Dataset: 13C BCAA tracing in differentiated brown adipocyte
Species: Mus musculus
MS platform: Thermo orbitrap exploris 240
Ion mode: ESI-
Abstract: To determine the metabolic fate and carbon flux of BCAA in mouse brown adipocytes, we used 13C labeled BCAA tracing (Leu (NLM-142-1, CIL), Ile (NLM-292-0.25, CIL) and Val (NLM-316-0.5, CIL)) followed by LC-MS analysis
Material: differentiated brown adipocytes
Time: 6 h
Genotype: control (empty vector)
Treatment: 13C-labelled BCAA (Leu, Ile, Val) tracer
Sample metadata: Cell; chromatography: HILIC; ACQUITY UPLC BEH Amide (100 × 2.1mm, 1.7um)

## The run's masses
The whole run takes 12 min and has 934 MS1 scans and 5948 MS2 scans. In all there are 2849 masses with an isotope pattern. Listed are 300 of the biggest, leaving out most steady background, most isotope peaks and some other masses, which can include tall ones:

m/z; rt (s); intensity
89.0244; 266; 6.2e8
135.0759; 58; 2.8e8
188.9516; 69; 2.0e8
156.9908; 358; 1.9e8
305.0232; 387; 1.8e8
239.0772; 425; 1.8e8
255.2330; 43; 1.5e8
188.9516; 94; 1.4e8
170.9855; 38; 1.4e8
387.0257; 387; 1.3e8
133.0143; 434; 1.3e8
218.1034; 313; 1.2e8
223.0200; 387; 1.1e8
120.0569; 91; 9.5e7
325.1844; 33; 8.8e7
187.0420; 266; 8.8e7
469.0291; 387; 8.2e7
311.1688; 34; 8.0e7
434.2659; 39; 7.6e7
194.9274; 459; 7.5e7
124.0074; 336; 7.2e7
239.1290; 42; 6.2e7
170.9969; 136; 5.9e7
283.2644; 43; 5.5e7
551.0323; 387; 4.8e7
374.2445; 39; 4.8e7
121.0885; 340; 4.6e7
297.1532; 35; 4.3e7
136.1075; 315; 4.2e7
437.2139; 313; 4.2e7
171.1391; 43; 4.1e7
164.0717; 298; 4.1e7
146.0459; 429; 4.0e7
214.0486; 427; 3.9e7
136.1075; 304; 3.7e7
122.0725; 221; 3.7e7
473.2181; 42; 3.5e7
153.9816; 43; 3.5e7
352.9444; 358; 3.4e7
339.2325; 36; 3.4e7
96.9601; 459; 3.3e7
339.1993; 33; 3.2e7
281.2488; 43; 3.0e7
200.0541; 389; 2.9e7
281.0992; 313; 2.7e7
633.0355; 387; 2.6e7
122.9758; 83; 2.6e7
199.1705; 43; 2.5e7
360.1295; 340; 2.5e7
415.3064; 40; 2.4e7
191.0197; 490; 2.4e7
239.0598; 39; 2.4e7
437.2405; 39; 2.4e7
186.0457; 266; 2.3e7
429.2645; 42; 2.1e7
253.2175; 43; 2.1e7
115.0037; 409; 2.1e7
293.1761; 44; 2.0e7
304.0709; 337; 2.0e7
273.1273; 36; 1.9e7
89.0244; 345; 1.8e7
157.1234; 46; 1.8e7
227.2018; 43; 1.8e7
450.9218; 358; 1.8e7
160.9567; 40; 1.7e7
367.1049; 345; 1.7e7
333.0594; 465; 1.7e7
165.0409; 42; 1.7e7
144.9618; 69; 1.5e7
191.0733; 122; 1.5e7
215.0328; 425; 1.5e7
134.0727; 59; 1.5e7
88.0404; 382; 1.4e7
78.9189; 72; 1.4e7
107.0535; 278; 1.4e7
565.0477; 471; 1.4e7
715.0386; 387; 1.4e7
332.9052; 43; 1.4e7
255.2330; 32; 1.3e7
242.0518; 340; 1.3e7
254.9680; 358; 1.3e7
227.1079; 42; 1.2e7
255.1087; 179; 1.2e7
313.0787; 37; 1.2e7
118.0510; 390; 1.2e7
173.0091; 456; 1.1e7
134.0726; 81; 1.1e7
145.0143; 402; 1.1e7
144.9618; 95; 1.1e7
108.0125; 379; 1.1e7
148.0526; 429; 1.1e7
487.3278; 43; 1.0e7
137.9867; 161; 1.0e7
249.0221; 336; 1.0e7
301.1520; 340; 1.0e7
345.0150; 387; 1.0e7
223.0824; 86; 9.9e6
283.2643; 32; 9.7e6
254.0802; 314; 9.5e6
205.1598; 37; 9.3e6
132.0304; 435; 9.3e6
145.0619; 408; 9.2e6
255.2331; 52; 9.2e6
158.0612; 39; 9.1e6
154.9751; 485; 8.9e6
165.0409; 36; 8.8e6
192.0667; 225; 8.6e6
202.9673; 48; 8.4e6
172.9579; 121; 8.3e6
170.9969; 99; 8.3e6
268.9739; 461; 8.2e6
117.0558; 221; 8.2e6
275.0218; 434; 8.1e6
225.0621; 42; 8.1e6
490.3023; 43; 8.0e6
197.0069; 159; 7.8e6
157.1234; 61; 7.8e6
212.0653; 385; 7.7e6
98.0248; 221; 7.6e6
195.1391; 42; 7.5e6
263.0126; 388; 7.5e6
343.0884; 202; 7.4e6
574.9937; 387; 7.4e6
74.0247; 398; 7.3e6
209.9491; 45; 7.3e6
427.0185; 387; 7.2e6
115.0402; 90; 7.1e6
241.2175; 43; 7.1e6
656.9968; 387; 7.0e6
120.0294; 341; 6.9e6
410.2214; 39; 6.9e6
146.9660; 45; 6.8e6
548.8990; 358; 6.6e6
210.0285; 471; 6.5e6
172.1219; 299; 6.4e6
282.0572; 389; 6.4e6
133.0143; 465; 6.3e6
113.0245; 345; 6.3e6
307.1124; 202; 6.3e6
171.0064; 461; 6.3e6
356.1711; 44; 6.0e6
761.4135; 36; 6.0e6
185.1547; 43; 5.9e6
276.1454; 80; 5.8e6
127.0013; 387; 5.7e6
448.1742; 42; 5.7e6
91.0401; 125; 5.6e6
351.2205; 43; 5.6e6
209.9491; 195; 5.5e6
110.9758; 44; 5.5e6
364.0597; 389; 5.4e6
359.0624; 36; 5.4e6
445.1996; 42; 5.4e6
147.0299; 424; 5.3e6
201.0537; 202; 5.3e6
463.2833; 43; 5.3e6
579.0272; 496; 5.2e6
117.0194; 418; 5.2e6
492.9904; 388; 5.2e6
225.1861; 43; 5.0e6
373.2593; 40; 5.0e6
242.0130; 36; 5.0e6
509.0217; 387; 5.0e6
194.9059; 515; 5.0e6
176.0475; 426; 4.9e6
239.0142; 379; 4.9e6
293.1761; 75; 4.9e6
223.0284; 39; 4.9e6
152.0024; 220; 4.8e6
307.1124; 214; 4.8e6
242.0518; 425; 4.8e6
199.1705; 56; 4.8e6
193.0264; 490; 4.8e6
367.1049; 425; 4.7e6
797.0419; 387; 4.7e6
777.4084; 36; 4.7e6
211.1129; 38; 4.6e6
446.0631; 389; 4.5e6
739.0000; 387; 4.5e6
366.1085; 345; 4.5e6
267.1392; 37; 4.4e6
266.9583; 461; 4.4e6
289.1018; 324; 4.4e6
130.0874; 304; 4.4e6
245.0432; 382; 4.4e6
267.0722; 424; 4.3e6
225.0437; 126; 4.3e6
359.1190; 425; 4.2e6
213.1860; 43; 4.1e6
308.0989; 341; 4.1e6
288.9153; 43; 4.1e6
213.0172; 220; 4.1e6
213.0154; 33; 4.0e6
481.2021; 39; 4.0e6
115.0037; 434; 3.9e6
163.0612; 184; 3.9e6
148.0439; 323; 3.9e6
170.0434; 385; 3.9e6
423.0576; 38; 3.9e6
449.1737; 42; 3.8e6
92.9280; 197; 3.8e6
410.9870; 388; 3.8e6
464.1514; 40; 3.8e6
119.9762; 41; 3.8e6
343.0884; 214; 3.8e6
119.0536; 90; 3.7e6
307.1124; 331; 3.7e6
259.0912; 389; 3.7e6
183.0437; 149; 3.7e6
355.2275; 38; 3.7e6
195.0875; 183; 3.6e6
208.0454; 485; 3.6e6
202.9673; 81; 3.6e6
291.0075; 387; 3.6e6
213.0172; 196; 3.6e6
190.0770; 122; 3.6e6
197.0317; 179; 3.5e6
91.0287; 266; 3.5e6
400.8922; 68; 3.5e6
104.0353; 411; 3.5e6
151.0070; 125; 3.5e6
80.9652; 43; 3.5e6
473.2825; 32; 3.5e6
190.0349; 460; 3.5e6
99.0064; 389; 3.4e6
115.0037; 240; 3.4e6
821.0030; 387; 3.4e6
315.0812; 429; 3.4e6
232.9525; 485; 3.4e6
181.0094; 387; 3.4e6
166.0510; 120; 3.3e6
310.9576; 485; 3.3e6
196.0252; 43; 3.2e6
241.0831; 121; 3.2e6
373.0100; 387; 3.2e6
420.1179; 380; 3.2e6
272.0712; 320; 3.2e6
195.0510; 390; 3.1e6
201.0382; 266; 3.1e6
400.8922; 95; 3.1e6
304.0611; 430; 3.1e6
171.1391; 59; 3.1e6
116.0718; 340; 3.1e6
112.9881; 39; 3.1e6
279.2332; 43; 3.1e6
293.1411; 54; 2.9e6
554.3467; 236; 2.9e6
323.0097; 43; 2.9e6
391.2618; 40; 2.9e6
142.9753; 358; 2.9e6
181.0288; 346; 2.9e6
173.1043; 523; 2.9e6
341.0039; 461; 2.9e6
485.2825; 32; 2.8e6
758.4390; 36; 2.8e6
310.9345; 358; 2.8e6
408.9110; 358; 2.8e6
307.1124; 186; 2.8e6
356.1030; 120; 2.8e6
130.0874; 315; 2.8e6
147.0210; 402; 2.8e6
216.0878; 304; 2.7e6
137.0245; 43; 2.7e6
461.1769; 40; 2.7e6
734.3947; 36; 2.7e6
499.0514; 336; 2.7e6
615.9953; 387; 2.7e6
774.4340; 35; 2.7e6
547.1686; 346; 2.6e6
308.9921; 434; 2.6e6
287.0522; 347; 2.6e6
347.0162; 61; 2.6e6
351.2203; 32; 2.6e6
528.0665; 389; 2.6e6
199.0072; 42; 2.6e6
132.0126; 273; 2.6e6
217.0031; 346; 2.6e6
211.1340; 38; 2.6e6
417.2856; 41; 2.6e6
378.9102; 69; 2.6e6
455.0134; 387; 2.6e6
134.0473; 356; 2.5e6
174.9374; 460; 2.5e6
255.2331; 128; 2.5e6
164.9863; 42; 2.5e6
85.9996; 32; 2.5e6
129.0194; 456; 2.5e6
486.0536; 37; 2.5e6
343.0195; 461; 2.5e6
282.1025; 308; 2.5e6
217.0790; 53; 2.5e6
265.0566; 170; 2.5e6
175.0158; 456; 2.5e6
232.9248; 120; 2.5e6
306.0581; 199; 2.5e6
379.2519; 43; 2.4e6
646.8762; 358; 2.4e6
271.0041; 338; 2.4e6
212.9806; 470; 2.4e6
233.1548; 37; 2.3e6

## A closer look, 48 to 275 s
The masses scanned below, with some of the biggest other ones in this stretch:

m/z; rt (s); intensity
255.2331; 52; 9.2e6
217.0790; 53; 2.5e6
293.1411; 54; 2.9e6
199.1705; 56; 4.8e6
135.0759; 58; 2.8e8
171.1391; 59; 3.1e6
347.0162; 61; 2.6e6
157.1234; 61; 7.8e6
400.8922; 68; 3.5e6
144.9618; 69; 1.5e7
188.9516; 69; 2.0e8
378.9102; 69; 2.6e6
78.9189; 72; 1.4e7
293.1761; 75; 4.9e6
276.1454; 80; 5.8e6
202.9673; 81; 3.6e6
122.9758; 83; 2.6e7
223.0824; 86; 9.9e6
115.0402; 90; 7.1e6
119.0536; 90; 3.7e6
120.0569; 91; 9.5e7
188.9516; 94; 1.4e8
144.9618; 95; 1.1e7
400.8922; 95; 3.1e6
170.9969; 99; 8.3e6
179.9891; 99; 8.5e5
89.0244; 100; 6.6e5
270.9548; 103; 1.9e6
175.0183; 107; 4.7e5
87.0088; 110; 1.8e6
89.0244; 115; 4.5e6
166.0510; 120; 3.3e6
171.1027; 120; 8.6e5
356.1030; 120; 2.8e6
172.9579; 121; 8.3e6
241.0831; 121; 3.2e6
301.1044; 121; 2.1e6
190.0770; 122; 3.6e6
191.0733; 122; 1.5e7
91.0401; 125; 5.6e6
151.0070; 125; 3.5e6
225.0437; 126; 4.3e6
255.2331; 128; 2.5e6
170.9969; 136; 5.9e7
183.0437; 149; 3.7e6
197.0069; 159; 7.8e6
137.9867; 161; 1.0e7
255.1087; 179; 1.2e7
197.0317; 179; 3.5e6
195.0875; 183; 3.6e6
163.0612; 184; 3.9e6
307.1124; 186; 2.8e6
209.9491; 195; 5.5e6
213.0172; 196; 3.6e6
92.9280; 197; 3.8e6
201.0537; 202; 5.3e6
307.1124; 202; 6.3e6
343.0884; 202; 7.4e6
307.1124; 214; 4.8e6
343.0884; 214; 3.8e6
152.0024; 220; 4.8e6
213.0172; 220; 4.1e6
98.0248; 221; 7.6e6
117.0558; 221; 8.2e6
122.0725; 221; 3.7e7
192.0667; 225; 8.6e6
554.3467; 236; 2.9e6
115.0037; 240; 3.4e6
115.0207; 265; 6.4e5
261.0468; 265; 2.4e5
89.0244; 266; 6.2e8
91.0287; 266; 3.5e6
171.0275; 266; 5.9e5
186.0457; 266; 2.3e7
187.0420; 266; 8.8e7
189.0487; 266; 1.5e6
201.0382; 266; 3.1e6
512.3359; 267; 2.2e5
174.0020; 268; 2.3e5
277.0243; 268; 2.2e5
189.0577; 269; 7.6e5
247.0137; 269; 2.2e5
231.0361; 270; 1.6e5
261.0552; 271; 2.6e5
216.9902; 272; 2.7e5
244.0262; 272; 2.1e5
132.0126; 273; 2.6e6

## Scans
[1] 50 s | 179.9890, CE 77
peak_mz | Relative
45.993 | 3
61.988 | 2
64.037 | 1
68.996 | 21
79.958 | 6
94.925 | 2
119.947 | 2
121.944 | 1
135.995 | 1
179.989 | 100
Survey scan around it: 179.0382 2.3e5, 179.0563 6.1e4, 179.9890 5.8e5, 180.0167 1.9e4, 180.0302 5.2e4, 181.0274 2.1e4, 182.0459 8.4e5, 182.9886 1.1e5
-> Ion C3F6NO-, likely [M-H]- of C3HF6NO; structure open. A better scan would help confirm this. Confidence 0.74.
Structure candidates for C3HF6NO [M-H]-, most likely first: N-(1,1,1,3,3,3-hexafluoropropan-2-ylidene)hydroxylamine, ON=C(C(F)(F)F)C(F)(F)F (0.21) | 2,2,2-trifluoro-N-(trifluoromethyl)acetamide, O=C(NC(F)(F)F)C(F)(F)F (0.20) | something else (0.59)
Peaks: m/z 179.989 C3F6NO- (precursor) | m/z 68.996 CF3-

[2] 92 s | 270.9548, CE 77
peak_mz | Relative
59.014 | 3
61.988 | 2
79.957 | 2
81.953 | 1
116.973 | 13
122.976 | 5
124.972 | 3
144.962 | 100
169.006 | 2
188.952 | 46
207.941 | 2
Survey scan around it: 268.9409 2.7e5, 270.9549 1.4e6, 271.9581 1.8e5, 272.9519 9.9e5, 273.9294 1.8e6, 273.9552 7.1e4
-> Reads as inorganic or metal-containing ion. Confidence 0.80.

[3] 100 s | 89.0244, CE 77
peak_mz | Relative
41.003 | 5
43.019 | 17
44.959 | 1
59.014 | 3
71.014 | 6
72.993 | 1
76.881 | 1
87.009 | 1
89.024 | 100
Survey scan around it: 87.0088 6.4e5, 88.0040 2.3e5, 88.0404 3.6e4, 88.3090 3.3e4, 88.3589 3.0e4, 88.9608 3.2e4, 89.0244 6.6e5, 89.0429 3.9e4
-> The ion is C3H5O3-. Confidence 1.00.
Peaks: m/z 89.024 C3H5O3- (precursor) | m/z 72.993 C2HO3- | m/z 71.014 C3H3O2- | m/z 59.014 C2H3O2- | m/z 43.019 C2H3O- | m/z 41.003 C2HO-

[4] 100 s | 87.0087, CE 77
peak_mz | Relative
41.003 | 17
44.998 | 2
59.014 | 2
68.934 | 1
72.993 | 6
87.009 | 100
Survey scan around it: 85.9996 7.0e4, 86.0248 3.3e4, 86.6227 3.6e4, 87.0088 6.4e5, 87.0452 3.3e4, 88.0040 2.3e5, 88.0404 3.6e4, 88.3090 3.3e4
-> The ion is C3H3O3-. Confidence 1.00.
Peaks: m/z 87.009 C3H3O3- (precursor) | m/z 72.993 C2HO3- | m/z 59.014 C2H3O2- | m/z 44.998 CHO2- | m/z 41.003 C2HO-

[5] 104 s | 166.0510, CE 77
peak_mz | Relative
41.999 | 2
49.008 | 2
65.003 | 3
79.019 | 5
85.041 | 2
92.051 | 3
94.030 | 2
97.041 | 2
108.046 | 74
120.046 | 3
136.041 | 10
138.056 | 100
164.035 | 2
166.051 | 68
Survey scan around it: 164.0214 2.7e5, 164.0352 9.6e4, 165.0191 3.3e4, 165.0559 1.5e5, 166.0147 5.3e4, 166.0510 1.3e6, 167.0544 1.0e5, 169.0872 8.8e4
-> [M-H]- of Pyridoxal (C8H9NO3); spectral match. Cc1ncc(CO)c(C=O)c1O Isomers are not excluded. Belongs to Pyridines and derivatives.
Peaks: m/z 166.051 C8H8NO3- (precursor) | m/z 138.056 C7H8NO2- | m/z 136.041 C7H6NO2- | m/z 120.046 C7H6NO- | m/z 108.046 C6H6NO- | m/z 94.030 C5H4NO- | m/z 92.051 C6H6N- | m/z 79.019 C5H3O- | m/z 65.003 C4HO-

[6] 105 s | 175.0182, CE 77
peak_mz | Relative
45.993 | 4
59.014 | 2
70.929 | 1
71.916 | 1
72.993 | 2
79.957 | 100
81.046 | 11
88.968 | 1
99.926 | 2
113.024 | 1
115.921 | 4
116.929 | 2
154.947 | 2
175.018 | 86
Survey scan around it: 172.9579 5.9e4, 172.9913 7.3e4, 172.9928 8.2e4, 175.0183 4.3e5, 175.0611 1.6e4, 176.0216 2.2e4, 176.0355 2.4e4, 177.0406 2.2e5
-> Ion C5H7N2O3S-, likely [M-H]- of C5H8N2O3S; structure open. Confidence 0.99.
Structure candidates for C5H8N2O3S [M-H]-, most likely first: Cc1nccn1CS(=O)(=O)O (in silico) (0.14) | Cn1ccnc1CS(=O)(=O)O (in silico) (0.03) | something else (0.83)
Peaks: m/z 175.018 C5H7N2O3S- (precursor) | m/z 81.046 C4H5N2-

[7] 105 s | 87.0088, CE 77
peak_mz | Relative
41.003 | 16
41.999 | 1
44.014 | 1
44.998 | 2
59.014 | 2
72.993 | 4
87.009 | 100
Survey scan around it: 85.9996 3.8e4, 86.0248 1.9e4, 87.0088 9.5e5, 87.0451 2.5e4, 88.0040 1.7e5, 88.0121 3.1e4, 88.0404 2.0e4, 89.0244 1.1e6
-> The ion is C3H3O3-. Confidence 1.00.
Peaks: m/z 87.009 C3H3O3- (precursor) | m/z 72.993 C2HO3- | m/z 59.014 C2H3O2- | m/z 44.998 CHO2- | m/z 41.003 C2HO-

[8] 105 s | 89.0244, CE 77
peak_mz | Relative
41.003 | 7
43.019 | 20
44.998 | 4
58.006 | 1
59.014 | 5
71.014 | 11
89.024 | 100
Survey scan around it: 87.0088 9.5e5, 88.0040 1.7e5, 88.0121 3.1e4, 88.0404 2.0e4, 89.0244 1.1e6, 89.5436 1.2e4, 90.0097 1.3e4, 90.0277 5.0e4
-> The ion is C3H5O3-. Confidence 1.00.
Peaks: m/z 89.024 C3H5O3- (precursor) | m/z 71.014 C3H3O2- | m/z 59.014 C2H3O2- | m/z 44.998 CHO2- | m/z 43.019 C2H3O- | m/z 41.003 C2HO-

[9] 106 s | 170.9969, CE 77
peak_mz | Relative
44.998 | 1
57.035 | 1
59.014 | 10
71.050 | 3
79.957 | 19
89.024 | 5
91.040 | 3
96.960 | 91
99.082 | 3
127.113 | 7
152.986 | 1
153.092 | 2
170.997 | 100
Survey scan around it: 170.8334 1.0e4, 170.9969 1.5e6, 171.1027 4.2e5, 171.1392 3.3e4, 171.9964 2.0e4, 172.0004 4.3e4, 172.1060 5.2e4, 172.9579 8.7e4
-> The ion is C3H7O6S-. Confidence 1.00. Likely class: Organic sulfuric acids and derivatives.
Peaks: m/z 170.997 C3H7O6S- (precursor) | m/z 96.960 HO4S- | m/z 89.024 C3H5O3- | m/z 59.014 C2H3O2-

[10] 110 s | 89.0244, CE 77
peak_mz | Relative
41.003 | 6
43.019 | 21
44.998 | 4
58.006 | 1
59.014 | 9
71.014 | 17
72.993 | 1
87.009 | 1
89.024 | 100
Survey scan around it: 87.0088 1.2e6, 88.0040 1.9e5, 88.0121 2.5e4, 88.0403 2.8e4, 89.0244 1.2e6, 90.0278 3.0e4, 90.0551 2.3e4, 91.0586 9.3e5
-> The ion is C3H5O3-. Confidence 1.00. Likely class: Organooxygen compounds. May be an in-source fragment.
Peaks: m/z 89.024 C3H5O3- (precursor) | m/z 72.993 C2HO3- | m/z 71.014 C3H3O2- | m/z 59.014 C2H3O2- | m/z 44.998 CHO2- | m/z 43.019 C2H3O- | m/z 41.003 C2HO-

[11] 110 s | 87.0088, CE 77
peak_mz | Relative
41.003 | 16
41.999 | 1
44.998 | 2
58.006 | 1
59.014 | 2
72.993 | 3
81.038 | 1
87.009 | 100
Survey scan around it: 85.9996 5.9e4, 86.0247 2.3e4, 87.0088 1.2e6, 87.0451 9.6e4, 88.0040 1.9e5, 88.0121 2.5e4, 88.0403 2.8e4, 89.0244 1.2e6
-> The ion is C3H3O3-. Confidence 1.00.
Peaks: m/z 87.009 C3H3O3- (precursor) | m/z 72.993 C2HO3- | m/z 59.014 C2H3O2- | m/z 44.998 CHO2- | m/z 41.003 C2HO-

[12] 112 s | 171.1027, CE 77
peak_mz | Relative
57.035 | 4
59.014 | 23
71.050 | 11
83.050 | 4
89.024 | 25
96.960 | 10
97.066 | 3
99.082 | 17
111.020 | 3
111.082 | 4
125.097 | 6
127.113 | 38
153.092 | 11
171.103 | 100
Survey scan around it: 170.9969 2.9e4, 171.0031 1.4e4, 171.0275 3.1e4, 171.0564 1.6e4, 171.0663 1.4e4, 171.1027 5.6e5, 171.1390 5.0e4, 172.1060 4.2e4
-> The ion is C9H15O3-. Confidence 1.00.
Peaks: m/z 171.103 C9H15O3- (precursor) | m/z 153.092 C9H13O2- | m/z 127.113 C8H15O- | m/z 125.097 C8H13O- | m/z 111.082 C7H11O- | m/z 99.082 C6H11O- | m/z 97.066 C6H9O- | m/z 89.024 C3H5O3- | m/z 83.050 C5H7O- | m/z 71.050 C4H7O- | m/z 59.014 C2H3O2- | m/z 57.035 C3H5O-

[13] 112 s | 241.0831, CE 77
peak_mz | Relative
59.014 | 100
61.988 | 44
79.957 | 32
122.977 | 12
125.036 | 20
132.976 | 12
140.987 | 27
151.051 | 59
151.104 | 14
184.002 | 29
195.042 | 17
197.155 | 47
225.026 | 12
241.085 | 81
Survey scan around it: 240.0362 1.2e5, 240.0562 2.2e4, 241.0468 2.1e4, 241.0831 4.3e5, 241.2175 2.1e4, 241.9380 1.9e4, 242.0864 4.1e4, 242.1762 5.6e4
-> The ion is C10H13N2O5-. Confidence 1.00. Likely class: Pyrimidine nucleosides.
Peaks: m/z 241.085 C10H13N2O5- (precursor) | m/z 195.042 C8H7N2O4- | m/z 151.051 C7H7N2O2- | m/z 125.036 C5H5N2O2- | m/z 59.014 C2H3O2-

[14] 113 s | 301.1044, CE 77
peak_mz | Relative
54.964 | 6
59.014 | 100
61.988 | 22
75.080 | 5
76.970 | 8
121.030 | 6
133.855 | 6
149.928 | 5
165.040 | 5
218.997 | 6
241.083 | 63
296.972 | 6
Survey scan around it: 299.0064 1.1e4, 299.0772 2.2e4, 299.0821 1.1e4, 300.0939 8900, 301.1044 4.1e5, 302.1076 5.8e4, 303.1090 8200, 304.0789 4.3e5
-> The ion is C12H17N2O7-. Confidence 1.00. Likely class: Pyrimidine nucleosides.
Peaks: m/z 241.083 C10H13N2O5- | m/z 165.040 C5H9O6- | m/z 121.030 C7H5O2- | m/z 59.014 C2H3O2-

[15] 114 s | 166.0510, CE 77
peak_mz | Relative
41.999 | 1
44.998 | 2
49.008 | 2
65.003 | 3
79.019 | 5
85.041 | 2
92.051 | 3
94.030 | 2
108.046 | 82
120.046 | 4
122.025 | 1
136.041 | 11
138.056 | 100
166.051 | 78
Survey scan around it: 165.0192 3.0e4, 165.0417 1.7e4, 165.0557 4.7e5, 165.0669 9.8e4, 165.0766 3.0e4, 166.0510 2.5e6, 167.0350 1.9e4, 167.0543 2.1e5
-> C8H9NO3, seen as [M-H]-. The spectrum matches Pyridoxal, Cc1ncc(CO)c(C=O)c1O (MSI level 2). Class: Organoheterocyclic compounds > Pyridines and derivatives.
Peaks: m/z 166.051 C8H8NO3- (precursor) | m/z 138.056 C7H8NO2- | m/z 136.041 C7H6NO2- | m/z 122.025 C6H4NO2- | m/z 120.046 C7H6NO- | m/z 108.046 C6H6NO- | m/z 94.030 C5H4NO- | m/z 92.051 C6H6N- | m/z 79.019 C5H3O- | m/z 65.003 C4HO-

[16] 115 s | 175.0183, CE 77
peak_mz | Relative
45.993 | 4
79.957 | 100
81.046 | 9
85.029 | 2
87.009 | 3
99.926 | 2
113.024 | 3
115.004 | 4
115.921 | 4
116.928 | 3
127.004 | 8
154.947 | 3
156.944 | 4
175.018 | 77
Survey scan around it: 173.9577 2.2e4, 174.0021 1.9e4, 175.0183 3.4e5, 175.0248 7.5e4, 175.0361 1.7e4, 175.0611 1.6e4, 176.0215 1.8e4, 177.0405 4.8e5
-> Ion C5H7N2O3S-, likely [M-H]- of C5H8N2O3S; structure open. Confidence 0.98.
Structure candidates for C5H8N2O3S [M-H]-, most likely first: Cc1nccn1CS(=O)(=O)O (in silico) (0.14) | Cn1ccnc1CS(=O)(=O)O (in silico) (0.03) | something else (0.83)
Peaks: m/z 175.018 C5H7N2O3S- (precursor) | m/z 81.046 C4H5N2-

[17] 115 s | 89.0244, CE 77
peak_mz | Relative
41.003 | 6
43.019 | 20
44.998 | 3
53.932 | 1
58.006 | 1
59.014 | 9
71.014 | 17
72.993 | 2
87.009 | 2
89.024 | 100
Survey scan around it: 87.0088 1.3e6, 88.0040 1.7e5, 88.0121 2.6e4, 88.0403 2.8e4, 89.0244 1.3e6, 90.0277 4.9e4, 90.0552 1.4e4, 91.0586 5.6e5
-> The ion is C3H5O3-. Confidence 1.00. Likely class: Organooxygen compounds. May be an in-source fragment.
Peaks: m/z 89.024 C3H5O3- (precursor) | m/z 72.993 C2HO3- | m/z 71.014 C3H3O2- | m/z 59.014 C2H3O2- | m/z 44.998 CHO2- | m/z 43.019 C2H3O- | m/z 41.003 C2HO-

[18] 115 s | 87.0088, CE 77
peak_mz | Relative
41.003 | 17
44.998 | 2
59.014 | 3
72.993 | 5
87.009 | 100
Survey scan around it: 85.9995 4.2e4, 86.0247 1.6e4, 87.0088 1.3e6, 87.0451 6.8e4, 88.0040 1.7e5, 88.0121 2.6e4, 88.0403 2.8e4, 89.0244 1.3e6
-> The ion is C3H3O3-. Confidence 1.00.
Peaks: m/z 87.009 C3H3O3- (precursor) | m/z 72.993 C2HO3- | m/z 59.014 C2H3O2- | m/z 44.998 CHO2- | m/z 41.003 C2HO-

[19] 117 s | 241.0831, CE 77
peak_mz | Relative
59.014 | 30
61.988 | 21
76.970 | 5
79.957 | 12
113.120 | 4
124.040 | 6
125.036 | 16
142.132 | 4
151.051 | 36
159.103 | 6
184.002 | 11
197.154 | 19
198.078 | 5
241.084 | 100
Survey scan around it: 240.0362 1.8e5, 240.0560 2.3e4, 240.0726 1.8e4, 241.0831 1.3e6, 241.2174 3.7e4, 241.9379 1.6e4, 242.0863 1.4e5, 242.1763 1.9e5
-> Appears at about the same time as scan 14, whose fragments include this mass, so it may be a piece formed before the scan. Without that clue: The ion is C10H13N2O5-. Confidence 1.00. Likely class: Pyrimidine nucleosides.
Peaks: m/z 241.084 C10H13N2O5- (precursor) | m/z 198.078 C9H12NO4- | m/z 151.051 C7H7N2O2- | m/z 125.036 C5H5N2O2- | m/z 124.040 C6H6NO2- | m/z 59.014 C2H3O2-

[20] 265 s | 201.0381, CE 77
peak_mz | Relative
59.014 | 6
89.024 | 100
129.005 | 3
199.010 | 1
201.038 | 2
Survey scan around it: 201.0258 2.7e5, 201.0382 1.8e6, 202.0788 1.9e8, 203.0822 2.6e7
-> Ion C6H10NaO6-, likely [M+Na-2H]- of C6H12O6; structure open. This ion alone may not settle the call. Confidence 0.88.
Peaks: m/z 201.038 C6H10NaO6- (precursor) | m/z 89.024 C3H5O3- | m/z 59.014 C2H3O2-

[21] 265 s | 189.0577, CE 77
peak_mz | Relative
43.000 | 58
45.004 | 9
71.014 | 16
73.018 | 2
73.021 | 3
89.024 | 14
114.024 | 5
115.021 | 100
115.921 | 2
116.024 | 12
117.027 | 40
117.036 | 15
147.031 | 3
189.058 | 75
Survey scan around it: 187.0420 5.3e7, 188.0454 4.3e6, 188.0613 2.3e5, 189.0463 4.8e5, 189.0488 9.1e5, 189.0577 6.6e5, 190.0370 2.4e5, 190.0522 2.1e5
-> Precursor loses C6H10O4 to 43.000. Fragments with one fitting formula: 89.024 C3H5O3-, 71.014 C3H3O2-. No formula scored well. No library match. The spectrum may be mixed.

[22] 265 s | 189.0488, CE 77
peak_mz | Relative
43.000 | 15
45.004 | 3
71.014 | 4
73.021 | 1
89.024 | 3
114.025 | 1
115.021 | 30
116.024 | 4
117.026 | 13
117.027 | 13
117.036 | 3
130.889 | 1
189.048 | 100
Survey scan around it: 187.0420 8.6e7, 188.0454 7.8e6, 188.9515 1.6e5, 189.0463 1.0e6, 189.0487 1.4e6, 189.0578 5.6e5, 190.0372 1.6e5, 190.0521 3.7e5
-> Fragments with one fitting formula: 89.024 C3H5O3-. No formula scored well. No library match. The spectrum may be mixed.

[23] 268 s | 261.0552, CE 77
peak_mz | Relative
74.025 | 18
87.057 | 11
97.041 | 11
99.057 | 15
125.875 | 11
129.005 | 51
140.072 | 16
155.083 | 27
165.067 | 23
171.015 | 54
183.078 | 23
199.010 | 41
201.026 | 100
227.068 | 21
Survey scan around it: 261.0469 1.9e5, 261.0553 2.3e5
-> Ion C9H13N2O5S-, likely [M-H]- of C9H14N2O5S; structure open. Much of the strong signal is not assigned to this ion.

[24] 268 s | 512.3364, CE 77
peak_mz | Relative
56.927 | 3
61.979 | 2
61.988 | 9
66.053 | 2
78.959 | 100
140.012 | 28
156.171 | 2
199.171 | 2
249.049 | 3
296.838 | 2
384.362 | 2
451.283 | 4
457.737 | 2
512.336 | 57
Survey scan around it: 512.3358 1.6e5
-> Tentative formulas, best first: C24H51NO8P- 0.66. Assuming C24H51NO8P-: peaks explained: 451.283 C22H44O7P-, 140.012 C2H7NO4P-, 78.959 O3P-. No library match.

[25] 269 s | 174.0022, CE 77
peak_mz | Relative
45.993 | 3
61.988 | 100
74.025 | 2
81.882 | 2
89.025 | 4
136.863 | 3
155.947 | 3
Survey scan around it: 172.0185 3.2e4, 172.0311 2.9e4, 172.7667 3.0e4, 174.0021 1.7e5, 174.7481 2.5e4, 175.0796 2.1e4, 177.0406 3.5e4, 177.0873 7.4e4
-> Reads as inorganic or metal-containing ion. Confidence 0.80.

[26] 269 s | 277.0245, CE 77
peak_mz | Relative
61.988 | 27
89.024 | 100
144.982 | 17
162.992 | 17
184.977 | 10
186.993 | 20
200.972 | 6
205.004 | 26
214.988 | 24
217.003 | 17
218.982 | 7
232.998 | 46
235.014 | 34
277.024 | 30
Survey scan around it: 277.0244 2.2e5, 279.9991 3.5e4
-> Precursor loses C2H2O to 235.014, C2H4O2 to 217.003, C5H8O4 to 144.982. Fragments with one fitting formula: 89.024 C3H5O3-. No formula scored well. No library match.

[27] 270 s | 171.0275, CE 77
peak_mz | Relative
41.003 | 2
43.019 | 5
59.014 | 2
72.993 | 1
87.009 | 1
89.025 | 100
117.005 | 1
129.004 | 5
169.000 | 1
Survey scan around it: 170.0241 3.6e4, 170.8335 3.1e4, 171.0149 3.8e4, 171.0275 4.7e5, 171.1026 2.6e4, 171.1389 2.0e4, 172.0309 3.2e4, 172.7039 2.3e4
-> Ion C5H8NaO5-, likely [M-H+HCOONa]- of C4H8O3; structure open. This ion alone may not settle the call. Confidence 0.87.
Peaks: m/z 89.025 C3H5O3- | m/z 43.019 C2H3O-

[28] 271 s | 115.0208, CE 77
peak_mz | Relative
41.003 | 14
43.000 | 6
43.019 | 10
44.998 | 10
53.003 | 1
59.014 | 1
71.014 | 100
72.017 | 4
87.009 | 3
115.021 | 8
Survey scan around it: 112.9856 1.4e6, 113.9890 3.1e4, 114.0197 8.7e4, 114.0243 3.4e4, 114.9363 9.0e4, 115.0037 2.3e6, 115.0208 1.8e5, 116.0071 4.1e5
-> Fragments with one fitting formula: 43.019 C2H3O-, 41.003 C2HO-. No formula scored well. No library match. The spectrum may be mixed.

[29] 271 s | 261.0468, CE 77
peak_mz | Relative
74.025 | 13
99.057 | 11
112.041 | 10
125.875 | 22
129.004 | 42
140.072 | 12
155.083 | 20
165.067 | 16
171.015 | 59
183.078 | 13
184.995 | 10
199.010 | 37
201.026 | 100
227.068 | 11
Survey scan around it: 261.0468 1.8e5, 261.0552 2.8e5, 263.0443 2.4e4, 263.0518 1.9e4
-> Precursor loses C2H4O2 to 201.026, C5H8O4 to 129.004. Fragments with one fitting formula: 74.025 C2H4NO2-. No formula scored well. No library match. The spectrum may be mixed.

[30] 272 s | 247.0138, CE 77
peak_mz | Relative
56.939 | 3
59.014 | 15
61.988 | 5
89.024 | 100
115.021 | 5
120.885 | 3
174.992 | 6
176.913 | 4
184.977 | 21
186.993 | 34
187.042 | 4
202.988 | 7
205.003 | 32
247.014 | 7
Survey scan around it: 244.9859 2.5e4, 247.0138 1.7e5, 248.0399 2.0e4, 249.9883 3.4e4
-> Precursor loses C2H2O to 205.003, C2H4O2 to 186.993. Tentative formulas, best first: C5H13O7P2- 0.60. Assuming C5H13O7P2-: assigned ions: 205.003 C3H11O6P2-, 202.988 C3H9O6P2-, 186.993 C3H9O5P2-, 184.977 C3H7O5P2-, 174.992 C2H9O5P2-, 89.024 C3H5O3-, 59.014 C2H3O2-. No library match.

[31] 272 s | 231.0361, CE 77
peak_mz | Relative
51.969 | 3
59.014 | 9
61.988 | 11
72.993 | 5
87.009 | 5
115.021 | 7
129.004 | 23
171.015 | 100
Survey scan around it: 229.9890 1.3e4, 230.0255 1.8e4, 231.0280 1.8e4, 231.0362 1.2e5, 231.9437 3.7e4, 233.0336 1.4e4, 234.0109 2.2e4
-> Precursor loses C2H4O2 to 171.015. No formula scored well. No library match.

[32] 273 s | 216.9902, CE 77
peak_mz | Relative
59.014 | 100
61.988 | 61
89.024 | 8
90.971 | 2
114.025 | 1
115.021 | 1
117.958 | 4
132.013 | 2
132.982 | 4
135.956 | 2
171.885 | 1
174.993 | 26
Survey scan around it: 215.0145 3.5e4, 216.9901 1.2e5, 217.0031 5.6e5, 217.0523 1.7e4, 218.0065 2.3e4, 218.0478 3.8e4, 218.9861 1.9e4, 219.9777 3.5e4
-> Fragments with one fitting formula: 89.024 C3H5O3-, 59.014 C2H3O2-. No formula scored well. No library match. The spectrum may be mixed.

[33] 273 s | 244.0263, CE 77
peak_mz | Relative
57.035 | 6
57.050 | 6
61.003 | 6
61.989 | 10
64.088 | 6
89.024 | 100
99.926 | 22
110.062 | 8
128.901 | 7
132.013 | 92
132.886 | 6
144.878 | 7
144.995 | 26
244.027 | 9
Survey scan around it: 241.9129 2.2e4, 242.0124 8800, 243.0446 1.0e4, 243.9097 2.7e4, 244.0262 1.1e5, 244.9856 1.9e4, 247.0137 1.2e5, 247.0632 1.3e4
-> Fragments with one fitting formula: 89.024 C3H5O3-. No formula scored well. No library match.

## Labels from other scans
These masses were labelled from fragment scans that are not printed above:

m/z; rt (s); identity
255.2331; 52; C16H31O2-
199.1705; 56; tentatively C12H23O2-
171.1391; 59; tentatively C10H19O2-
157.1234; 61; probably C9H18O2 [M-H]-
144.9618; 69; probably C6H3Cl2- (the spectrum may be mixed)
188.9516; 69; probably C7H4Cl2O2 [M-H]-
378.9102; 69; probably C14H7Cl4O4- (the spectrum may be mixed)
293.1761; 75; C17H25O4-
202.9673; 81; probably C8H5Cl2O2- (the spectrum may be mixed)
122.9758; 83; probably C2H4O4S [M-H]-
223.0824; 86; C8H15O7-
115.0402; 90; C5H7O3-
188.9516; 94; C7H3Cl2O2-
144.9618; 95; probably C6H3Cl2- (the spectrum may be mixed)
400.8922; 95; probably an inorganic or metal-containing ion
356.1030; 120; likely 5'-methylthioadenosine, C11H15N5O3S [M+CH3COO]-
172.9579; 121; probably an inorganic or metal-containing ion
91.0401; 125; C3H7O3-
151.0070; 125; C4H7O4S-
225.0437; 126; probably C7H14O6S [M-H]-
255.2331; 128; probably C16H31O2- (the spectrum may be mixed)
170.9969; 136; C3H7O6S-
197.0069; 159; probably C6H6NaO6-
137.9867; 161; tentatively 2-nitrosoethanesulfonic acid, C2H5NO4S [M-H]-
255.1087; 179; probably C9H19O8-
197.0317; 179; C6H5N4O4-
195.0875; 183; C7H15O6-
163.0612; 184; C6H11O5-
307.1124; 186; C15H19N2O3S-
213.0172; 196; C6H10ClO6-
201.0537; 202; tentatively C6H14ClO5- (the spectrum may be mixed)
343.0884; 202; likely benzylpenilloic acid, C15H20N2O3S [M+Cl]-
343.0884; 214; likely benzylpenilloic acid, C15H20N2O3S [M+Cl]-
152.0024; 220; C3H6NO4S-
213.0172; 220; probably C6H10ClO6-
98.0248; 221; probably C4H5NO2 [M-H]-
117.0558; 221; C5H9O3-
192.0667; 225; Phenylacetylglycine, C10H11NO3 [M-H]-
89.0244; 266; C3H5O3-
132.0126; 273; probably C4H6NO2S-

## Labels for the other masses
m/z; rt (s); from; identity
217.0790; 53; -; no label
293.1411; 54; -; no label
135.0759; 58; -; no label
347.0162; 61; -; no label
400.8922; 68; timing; probably [2M+Na-2H]- of the molecule that gives 188.9516 (C7H4Cl2O2)
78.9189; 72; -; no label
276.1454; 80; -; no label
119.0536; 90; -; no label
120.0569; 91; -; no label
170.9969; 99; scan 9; C3H7O6S-
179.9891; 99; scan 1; probably C3HF6NO [M-H]-
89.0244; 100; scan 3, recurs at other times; C3H5O3- (perhaps background, or a peak's tail)
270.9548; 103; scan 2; probably an inorganic or metal-containing ion
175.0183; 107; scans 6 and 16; probably C5H8N2O3S [M-H]-
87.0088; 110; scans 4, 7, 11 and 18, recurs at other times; C3H3O3- (perhaps background, or a peak's tail)
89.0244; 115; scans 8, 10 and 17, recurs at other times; C3H5O3- (perhaps background, or a peak's tail)
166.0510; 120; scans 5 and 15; putatively Pyridoxal, C8H9NO3 [M-H]-
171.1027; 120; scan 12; C9H15O3-
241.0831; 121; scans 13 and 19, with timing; C10H13N2O5-, probably an in-source fragment of the molecule that gives 301.1044 (C12H17N2O7-)
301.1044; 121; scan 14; C12H17N2O7-
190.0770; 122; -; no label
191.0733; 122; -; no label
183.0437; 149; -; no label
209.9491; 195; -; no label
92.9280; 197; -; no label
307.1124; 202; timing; probably [M-H]- of the molecule that gives 343.0884 (likely benzylpenilloic acid)
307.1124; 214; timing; probably [M-H]- of the molecule that gives 343.0884 (likely benzylpenilloic acid)
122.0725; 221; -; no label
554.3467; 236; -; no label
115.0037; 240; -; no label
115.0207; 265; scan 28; no label
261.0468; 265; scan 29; no label
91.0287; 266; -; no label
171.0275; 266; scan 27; probably C4H8O3 [M-H+HCOONa]-
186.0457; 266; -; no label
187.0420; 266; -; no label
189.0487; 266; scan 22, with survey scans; probably an isotope peak of 186.0457
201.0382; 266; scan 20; probably C6H12O6 [M+Na-2H]-
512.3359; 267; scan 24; no label
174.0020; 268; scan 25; probably an inorganic or metal-containing ion
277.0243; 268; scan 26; no label
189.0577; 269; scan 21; no label
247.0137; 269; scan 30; no label
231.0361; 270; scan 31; no label
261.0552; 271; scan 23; probably C9H14N2O5S [M-H]- (the spectrum may be mixed)
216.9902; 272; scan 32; no label
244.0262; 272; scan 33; no label

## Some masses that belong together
- At 69 s, 2 masses probably come from one molecule, C7H4Cl2O2: 188.9516 [M-H]- and 400.8922 [2M+Na-2H]-.
- At 202 s, 2 masses probably come from one molecule, likely benzylpenilloic acid (C15H20N2O3S): 343.0884 [M+Cl]- and 307.1124 [M-H]-.
- At 214 s, 2 masses probably come from one molecule, likely benzylpenilloic acid (C15H20N2O3S): 343.0884 [M+Cl]- and 307.1124 [M-H]-.